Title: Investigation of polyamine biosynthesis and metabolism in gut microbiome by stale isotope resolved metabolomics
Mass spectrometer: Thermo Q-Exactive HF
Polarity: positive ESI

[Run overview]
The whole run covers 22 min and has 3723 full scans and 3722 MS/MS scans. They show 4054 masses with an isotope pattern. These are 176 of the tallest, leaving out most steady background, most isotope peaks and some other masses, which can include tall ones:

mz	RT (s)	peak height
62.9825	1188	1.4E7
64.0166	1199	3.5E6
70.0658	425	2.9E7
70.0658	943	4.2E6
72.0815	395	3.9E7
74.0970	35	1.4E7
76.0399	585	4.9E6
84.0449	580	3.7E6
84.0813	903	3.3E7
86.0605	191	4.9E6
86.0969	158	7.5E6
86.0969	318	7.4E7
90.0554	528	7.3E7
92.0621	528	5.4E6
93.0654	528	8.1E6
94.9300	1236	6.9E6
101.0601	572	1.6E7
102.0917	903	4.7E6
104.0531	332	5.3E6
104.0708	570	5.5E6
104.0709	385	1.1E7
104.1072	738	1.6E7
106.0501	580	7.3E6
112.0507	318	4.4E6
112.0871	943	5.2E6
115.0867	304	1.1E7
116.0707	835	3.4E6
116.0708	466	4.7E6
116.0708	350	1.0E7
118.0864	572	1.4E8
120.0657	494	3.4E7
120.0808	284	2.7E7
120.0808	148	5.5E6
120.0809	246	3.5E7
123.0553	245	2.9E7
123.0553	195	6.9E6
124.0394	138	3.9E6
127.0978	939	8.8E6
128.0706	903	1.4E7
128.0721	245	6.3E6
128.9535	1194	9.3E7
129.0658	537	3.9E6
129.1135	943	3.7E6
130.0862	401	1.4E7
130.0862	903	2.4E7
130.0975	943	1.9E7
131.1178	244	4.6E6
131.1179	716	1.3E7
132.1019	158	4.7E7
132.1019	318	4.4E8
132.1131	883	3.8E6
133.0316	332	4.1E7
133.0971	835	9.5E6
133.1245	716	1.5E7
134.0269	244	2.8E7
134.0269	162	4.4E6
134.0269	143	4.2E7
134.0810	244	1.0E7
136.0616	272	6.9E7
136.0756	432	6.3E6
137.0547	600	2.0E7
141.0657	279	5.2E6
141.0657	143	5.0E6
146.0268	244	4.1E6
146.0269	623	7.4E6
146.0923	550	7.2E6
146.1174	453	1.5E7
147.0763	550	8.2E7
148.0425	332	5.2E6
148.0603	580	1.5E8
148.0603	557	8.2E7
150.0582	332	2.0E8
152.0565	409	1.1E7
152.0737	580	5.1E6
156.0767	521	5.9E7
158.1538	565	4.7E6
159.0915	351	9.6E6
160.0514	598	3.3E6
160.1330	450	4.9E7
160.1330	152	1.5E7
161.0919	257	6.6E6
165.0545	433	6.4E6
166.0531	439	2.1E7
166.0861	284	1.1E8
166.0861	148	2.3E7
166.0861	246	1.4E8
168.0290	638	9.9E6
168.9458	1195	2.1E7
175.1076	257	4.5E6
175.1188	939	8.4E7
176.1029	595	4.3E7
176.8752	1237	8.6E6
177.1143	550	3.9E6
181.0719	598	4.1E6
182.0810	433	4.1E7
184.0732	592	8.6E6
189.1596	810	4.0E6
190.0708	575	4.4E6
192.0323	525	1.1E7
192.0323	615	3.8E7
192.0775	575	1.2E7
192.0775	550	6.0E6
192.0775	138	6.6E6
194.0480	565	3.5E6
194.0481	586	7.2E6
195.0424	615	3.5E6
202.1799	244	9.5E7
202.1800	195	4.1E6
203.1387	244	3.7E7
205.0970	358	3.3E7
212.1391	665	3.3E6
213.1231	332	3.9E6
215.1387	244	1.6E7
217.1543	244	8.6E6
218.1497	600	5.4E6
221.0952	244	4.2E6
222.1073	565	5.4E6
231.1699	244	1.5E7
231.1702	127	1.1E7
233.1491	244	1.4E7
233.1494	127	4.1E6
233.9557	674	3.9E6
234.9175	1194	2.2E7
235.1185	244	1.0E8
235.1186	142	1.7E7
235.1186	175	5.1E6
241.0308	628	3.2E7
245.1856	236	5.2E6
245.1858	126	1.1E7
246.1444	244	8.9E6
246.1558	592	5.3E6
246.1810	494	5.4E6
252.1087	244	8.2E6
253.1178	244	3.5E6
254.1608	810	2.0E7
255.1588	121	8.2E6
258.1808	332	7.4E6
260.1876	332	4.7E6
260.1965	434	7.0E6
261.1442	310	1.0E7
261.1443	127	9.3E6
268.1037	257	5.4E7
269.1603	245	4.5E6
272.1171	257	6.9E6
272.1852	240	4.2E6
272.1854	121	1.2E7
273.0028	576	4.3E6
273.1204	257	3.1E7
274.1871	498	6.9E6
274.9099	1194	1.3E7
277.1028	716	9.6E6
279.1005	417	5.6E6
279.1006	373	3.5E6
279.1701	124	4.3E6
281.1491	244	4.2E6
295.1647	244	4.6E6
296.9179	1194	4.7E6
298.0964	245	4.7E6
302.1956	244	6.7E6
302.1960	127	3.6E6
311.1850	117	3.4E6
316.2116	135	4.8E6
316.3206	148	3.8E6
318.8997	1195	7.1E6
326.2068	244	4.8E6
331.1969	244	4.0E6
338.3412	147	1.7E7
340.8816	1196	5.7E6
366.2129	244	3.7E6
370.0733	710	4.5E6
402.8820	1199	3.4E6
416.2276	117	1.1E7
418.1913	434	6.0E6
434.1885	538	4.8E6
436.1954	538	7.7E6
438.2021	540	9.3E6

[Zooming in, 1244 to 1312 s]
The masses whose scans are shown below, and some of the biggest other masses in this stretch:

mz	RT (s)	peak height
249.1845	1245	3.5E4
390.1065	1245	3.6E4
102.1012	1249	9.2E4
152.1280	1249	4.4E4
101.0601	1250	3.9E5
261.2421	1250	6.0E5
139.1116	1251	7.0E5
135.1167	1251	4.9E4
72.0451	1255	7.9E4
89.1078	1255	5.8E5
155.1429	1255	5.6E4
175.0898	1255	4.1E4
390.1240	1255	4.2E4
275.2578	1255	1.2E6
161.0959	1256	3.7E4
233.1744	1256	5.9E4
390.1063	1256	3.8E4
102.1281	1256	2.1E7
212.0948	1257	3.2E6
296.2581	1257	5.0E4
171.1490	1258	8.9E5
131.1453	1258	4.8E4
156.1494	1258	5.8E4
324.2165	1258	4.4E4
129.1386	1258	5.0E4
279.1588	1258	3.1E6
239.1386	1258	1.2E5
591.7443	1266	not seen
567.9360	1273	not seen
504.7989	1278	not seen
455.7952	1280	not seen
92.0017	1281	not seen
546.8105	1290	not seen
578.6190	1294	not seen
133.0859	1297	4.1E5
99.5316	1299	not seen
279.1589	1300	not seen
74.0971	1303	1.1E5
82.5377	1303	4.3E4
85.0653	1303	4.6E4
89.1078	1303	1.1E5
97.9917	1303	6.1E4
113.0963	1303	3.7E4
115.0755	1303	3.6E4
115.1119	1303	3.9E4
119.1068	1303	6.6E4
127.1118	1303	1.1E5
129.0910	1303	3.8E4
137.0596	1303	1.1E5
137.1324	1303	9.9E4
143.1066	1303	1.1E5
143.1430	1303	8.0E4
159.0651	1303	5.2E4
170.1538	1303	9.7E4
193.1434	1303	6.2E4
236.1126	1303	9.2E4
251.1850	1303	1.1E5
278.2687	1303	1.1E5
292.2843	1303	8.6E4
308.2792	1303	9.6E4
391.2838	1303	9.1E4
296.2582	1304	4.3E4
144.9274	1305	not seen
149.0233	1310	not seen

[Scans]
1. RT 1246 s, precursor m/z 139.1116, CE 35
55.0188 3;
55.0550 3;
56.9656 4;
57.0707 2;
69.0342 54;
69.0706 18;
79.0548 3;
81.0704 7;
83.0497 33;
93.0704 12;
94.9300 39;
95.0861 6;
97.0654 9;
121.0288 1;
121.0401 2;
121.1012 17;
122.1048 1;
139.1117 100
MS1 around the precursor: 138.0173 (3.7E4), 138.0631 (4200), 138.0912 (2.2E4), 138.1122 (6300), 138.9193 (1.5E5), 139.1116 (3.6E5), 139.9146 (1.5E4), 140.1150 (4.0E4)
[M+H]+ of C9H14O; probably Isophorone, CC1=CC(=O)CC(C)(C)C1 or a near isomer. Class: Organooxygen compounds.
Assigned peaks: 139.1117 C9H15O+ (precursor); 121.1012 C9H13+ loss of H2O; 97.0654 C6H9O+ loss of C3H6; 95.0861 C7H11+ loss of C2H4O; 93.0704 C7H9+ loss of C2H6O; 83.0497 C5H7O+ loss of C4H8; 81.0704 C6H9+ loss of C3H6O; 79.0548 C6H7+ loss of C3H8O; 69.0706 C5H9+ loss of C4H6O; 69.0342 C4H5O+ loss of C5H10; 55.0550 C4H7+ loss of C5H8O; 55.0188 C3H3O+ loss of C6H12
Ranked candidates for C9H14O [M+H]+: Isophorone, CC1=CC(=O)CC(C)(C)C1, p=0.30; 4-ethyl-3,4-dimethylcyclopent-2-en-1-one, CCC1(C)CC(=O)C=C1C, p=0.08; 2-ethylidene-4,4-dimethylcyclopentan-1-one, CC=C1CC(C)(C)CC1=O, p=0.05; 5-ethyl-3-methylcyclohex-2-en-1-one, CCC1CC(=O)C=C(C)C1, p=0.04; 3,6-dimethylcyclohept-2-en-1-one, CC1=CC(=O)CC(C)CC1, p=0.04; something else, p=0.49

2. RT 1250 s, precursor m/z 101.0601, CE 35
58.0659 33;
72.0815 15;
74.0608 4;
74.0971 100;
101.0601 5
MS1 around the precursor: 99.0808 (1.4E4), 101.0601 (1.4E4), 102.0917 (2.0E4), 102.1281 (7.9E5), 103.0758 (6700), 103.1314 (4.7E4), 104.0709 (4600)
No formula scored well. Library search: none.

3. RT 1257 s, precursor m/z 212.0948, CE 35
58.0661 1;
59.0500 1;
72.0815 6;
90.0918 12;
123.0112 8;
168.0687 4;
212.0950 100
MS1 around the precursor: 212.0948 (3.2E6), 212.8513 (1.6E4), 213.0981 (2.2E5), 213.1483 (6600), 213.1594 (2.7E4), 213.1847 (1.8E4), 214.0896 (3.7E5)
Ion formula C7H18NO4S+; adduct and structure open. Class: Organic sulfonic acids and derivatives.
Assigned peaks: 212.0950 C7H18NO4S+ (precursor); 168.0687 C5H14NO3S+ loss of C2H4O; 123.0112 C3H7O3S+ loss of C4H11NO; 90.0918 C4H12NO+; 72.0815 C4H10N+; 59.0500 C3H7O+; 58.0661 C3H8N+

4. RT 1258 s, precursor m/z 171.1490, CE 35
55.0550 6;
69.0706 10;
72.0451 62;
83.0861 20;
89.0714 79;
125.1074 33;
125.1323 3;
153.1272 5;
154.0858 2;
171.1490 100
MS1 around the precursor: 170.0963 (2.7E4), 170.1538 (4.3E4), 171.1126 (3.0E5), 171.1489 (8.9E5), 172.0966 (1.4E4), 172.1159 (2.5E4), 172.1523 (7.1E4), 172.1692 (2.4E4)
Ion C9H19N2O+, likely [M+H]+ of C9H18N2O; structure open.
Assigned peaks: 171.1490 C9H19N2O+ (precursor); 125.1074 C7H13N2+ loss of C2H6O; 89.0714 C3H9N2O+ loss of C6H10; 83.0861 C6H11+ loss of C3H8N2O; 72.0451 C3H6NO+ loss of C6H13N; 69.0706 C5H9+; 55.0550 C4H7+
Ranked candidates for C9H18N2O [M+H]+: 3-Cyclohexyl-1,1-dimethylurea, CN(C)C(=O)NC1CCCCC1, p=0.27; something else, p=0.73

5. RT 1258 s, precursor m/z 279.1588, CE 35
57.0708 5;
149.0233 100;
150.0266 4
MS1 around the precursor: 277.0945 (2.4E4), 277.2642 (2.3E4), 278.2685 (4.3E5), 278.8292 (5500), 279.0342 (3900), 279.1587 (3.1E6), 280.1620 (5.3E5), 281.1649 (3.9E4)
[M+H]+ of C16H22O4; a weak lead is Dibutyl phthalate, CCCCOC(=O)c1ccccc1C(=O)OCCCC or something close to it.
Assigned peaks: 149.0233 C8H5O3+; 57.0708 C4H9+

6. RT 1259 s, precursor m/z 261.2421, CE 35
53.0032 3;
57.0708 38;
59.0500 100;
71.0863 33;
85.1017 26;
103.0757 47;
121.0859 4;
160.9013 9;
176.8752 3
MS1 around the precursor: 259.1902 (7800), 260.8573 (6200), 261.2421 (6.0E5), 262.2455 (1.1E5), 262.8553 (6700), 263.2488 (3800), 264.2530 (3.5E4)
Ion C15H33O3+, likely [M+H]+ of C15H32O3; structure open. Class: Organooxygen compounds.
Assigned peaks: 121.0859 C5H13O3+; 103.0757 C5H11O2+; 85.1017 C6H13+; 71.0863 C5H11+; 59.0500 C3H7O+; 57.0708 C4H9+
Ranked candidates for C15H32O3 [M+H]+: 1-[2-(2-methoxyethoxy)ethoxy]decane, CCCCCCCCCCOCCOCCOC, p=0.41; something else, p=0.59

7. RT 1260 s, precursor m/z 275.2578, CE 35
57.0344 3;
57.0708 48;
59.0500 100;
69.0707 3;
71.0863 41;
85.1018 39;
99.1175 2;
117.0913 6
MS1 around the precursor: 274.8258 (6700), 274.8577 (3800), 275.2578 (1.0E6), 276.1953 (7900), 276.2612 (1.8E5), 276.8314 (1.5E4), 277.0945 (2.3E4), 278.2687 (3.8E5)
Ion C16H35O3+, likely [M+H]+ of C16H34O3; structure open.
Assigned peaks: 117.0913 C6H13O2+; 85.1018 C6H13+; 71.0863 C5H11+; 59.0500 C3H7O+; 57.0708 C4H9+
Ranked candidates for C16H34O3 [M+H]+: 1-(1-decoxypropan-2-yloxy)propan-2-ol, CCCCCCCCCCOCC(C)OCC(C)O, p=0.11; CC(C)CCCC(C)CCOCC(C)OCC(C)O (in silico), p=0.08; something else, p=0.81

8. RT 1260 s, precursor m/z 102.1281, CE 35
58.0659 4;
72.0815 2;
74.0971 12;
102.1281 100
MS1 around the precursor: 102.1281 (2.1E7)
[M+H]+ of C6H15N, probably Triethylamine, CCN(CC)CC.
Assigned peaks: 102.1281 C6H16N+ (precursor); 74.0971 C4H12N+ loss of C2H4; 72.0815 C4H10N+ loss of C2H6; 58.0659 C3H8N+ loss of C3H8
Ranked candidates for C6H15N [M+H]+: Triethylamine, CCN(CC)CC, p=0.77; something else, p=0.23

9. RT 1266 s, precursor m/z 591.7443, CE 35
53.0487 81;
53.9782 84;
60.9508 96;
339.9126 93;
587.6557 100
Reads as inorganic or metal-containing ion.

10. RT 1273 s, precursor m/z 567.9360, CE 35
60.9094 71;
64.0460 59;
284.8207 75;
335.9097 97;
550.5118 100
Reads as inorganic or metal-containing ion.

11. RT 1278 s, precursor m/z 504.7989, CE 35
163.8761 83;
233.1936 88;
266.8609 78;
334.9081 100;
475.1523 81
Reads as inorganic or metal-containing ion.

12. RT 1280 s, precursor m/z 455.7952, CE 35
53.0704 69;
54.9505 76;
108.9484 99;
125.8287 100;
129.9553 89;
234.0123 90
Reads as inorganic or metal-containing ion.

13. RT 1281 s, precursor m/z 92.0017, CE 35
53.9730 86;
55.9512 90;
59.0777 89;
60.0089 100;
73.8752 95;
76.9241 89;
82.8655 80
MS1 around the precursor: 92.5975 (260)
Reads as inorganic or metal-containing ion.

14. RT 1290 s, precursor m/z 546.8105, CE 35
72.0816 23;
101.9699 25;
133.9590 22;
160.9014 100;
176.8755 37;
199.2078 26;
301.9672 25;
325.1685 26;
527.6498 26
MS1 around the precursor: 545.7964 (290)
Reads as inorganic or metal-containing ion.

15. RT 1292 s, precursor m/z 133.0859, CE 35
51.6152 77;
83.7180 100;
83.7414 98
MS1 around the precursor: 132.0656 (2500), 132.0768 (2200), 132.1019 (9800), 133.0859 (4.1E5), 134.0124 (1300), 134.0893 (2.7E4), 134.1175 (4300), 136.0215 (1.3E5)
Ion formula C6H13O3+; adduct and structure open. This scan alone may not settle the call. Some main peaks are unassigned, so the spectrum may be mixed.

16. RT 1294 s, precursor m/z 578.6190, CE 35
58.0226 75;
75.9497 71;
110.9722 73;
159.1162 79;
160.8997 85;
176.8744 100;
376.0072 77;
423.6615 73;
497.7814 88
Reads as inorganic or metal-containing ion.

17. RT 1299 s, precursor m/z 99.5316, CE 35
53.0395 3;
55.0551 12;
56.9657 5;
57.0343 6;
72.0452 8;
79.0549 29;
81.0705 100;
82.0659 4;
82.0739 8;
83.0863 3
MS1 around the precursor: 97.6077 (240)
No formula scored well. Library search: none.

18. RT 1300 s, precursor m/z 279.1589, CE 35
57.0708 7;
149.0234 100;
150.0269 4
Ion C16H23O4+, likely [M+H]+ of C16H22O4; structure open. Class: Benzene and substituted derivatives.
Assigned peaks: 149.0234 C8H5O3+; 57.0708 C4H9+

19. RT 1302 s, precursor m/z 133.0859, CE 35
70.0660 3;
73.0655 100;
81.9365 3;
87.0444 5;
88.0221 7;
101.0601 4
Ion C6H13O3+, likely [M+H]+ of C6H12O3; structure open.
Assigned peaks: 87.0444 C4H7O2+ loss of C2H6O; 73.0655 C4H9O+ loss of C2H4O2
Ranked candidates for C6H12O3 [M+H]+: Propylene glycol methyl ether acetate, COCC(C)OC(C)=O, p=0.36; something else, p=0.64

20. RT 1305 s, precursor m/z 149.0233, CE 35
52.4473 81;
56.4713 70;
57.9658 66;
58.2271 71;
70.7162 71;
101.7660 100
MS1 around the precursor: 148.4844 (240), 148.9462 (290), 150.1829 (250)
Best ion formula, uncertain: C8H5O3+. Possibly formed in the source. Some main peaks are unassigned, so the spectrum may be mixed.

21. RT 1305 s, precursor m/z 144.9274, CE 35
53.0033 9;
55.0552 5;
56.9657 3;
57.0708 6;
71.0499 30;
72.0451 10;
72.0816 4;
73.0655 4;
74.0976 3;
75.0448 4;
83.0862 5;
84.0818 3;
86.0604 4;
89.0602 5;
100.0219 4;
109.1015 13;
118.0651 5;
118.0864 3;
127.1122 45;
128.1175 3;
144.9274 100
No formula scored well. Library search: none.

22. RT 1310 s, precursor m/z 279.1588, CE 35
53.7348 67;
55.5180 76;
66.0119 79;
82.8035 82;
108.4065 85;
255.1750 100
Ion formula C16H23O4+; adduct and structure open. This scan alone may not settle the call. Some main peaks are unassigned, so the spectrum may be mixed.

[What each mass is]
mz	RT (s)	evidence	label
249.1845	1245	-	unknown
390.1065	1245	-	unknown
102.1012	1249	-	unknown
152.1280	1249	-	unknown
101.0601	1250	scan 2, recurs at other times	unknown (perhaps background, or a peak's tail)
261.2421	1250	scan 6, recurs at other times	probably C15H32O3 [M+H]+ (perhaps background, or a peak's tail)
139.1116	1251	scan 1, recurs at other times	likely Isophorone or an isomer, C9H14O [M+H]+ (perhaps background, or a peak's tail)
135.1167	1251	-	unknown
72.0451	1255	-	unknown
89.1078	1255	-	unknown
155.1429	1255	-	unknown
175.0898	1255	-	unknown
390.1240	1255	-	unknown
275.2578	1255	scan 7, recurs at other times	probably C16H34O3 [M+H]+ (perhaps background, or a peak's tail)
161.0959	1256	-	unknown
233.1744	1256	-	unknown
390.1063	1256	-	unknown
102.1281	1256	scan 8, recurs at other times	likely Triethylamine, C6H15N [M+H]+, usually a lab contaminant (perhaps background, or a peak's tail)
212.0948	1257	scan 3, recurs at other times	C7H18NO4S+ (perhaps background, or a peak's tail)
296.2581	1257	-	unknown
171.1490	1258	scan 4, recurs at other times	probably C9H18N2O [M+H]+ (perhaps background, or a peak's tail)
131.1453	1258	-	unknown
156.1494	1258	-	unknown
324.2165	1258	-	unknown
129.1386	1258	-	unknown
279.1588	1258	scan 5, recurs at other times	tentatively Dibutyl phthalate or an isomer, C16H22O4 [M+H]+, usually a lab contaminant (perhaps background, or a peak's tail)
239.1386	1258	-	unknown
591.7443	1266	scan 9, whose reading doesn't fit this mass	unknown
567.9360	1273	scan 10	probably an inorganic or metal-containing ion (not in the survey scan, so doubtful)
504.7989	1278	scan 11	probably an inorganic or metal-containing ion (not in the survey scan, so doubtful)
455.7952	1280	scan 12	probably an inorganic or metal-containing ion (not in the survey scan, so doubtful)
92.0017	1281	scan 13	probably an inorganic or metal-containing ion (not in the survey scan, so doubtful)
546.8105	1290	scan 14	probably an inorganic or metal-containing ion (not in the survey scan, so doubtful)
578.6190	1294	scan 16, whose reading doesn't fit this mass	unknown
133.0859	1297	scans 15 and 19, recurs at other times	probably C6H12O3 [M+H]+ (perhaps background, or a peak's tail)
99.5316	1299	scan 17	unknown
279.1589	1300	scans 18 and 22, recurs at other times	probably C16H22O4 [M+H]+ (not in the survey scan, so doubtful) (perhaps background, or a peak's tail)
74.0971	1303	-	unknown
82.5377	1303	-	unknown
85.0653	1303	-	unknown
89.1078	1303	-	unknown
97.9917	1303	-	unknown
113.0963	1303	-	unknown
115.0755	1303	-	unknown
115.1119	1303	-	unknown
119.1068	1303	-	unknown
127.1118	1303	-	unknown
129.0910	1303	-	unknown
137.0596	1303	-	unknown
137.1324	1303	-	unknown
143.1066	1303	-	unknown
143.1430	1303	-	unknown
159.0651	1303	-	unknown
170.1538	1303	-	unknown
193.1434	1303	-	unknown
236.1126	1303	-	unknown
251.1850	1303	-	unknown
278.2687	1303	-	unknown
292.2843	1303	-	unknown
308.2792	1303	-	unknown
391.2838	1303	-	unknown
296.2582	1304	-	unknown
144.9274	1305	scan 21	unknown
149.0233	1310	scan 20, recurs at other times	tentatively C8H5O3+ (the spectrum may be mixed) (not in the survey scan, so doubtful) (perhaps background, or a peak's tail)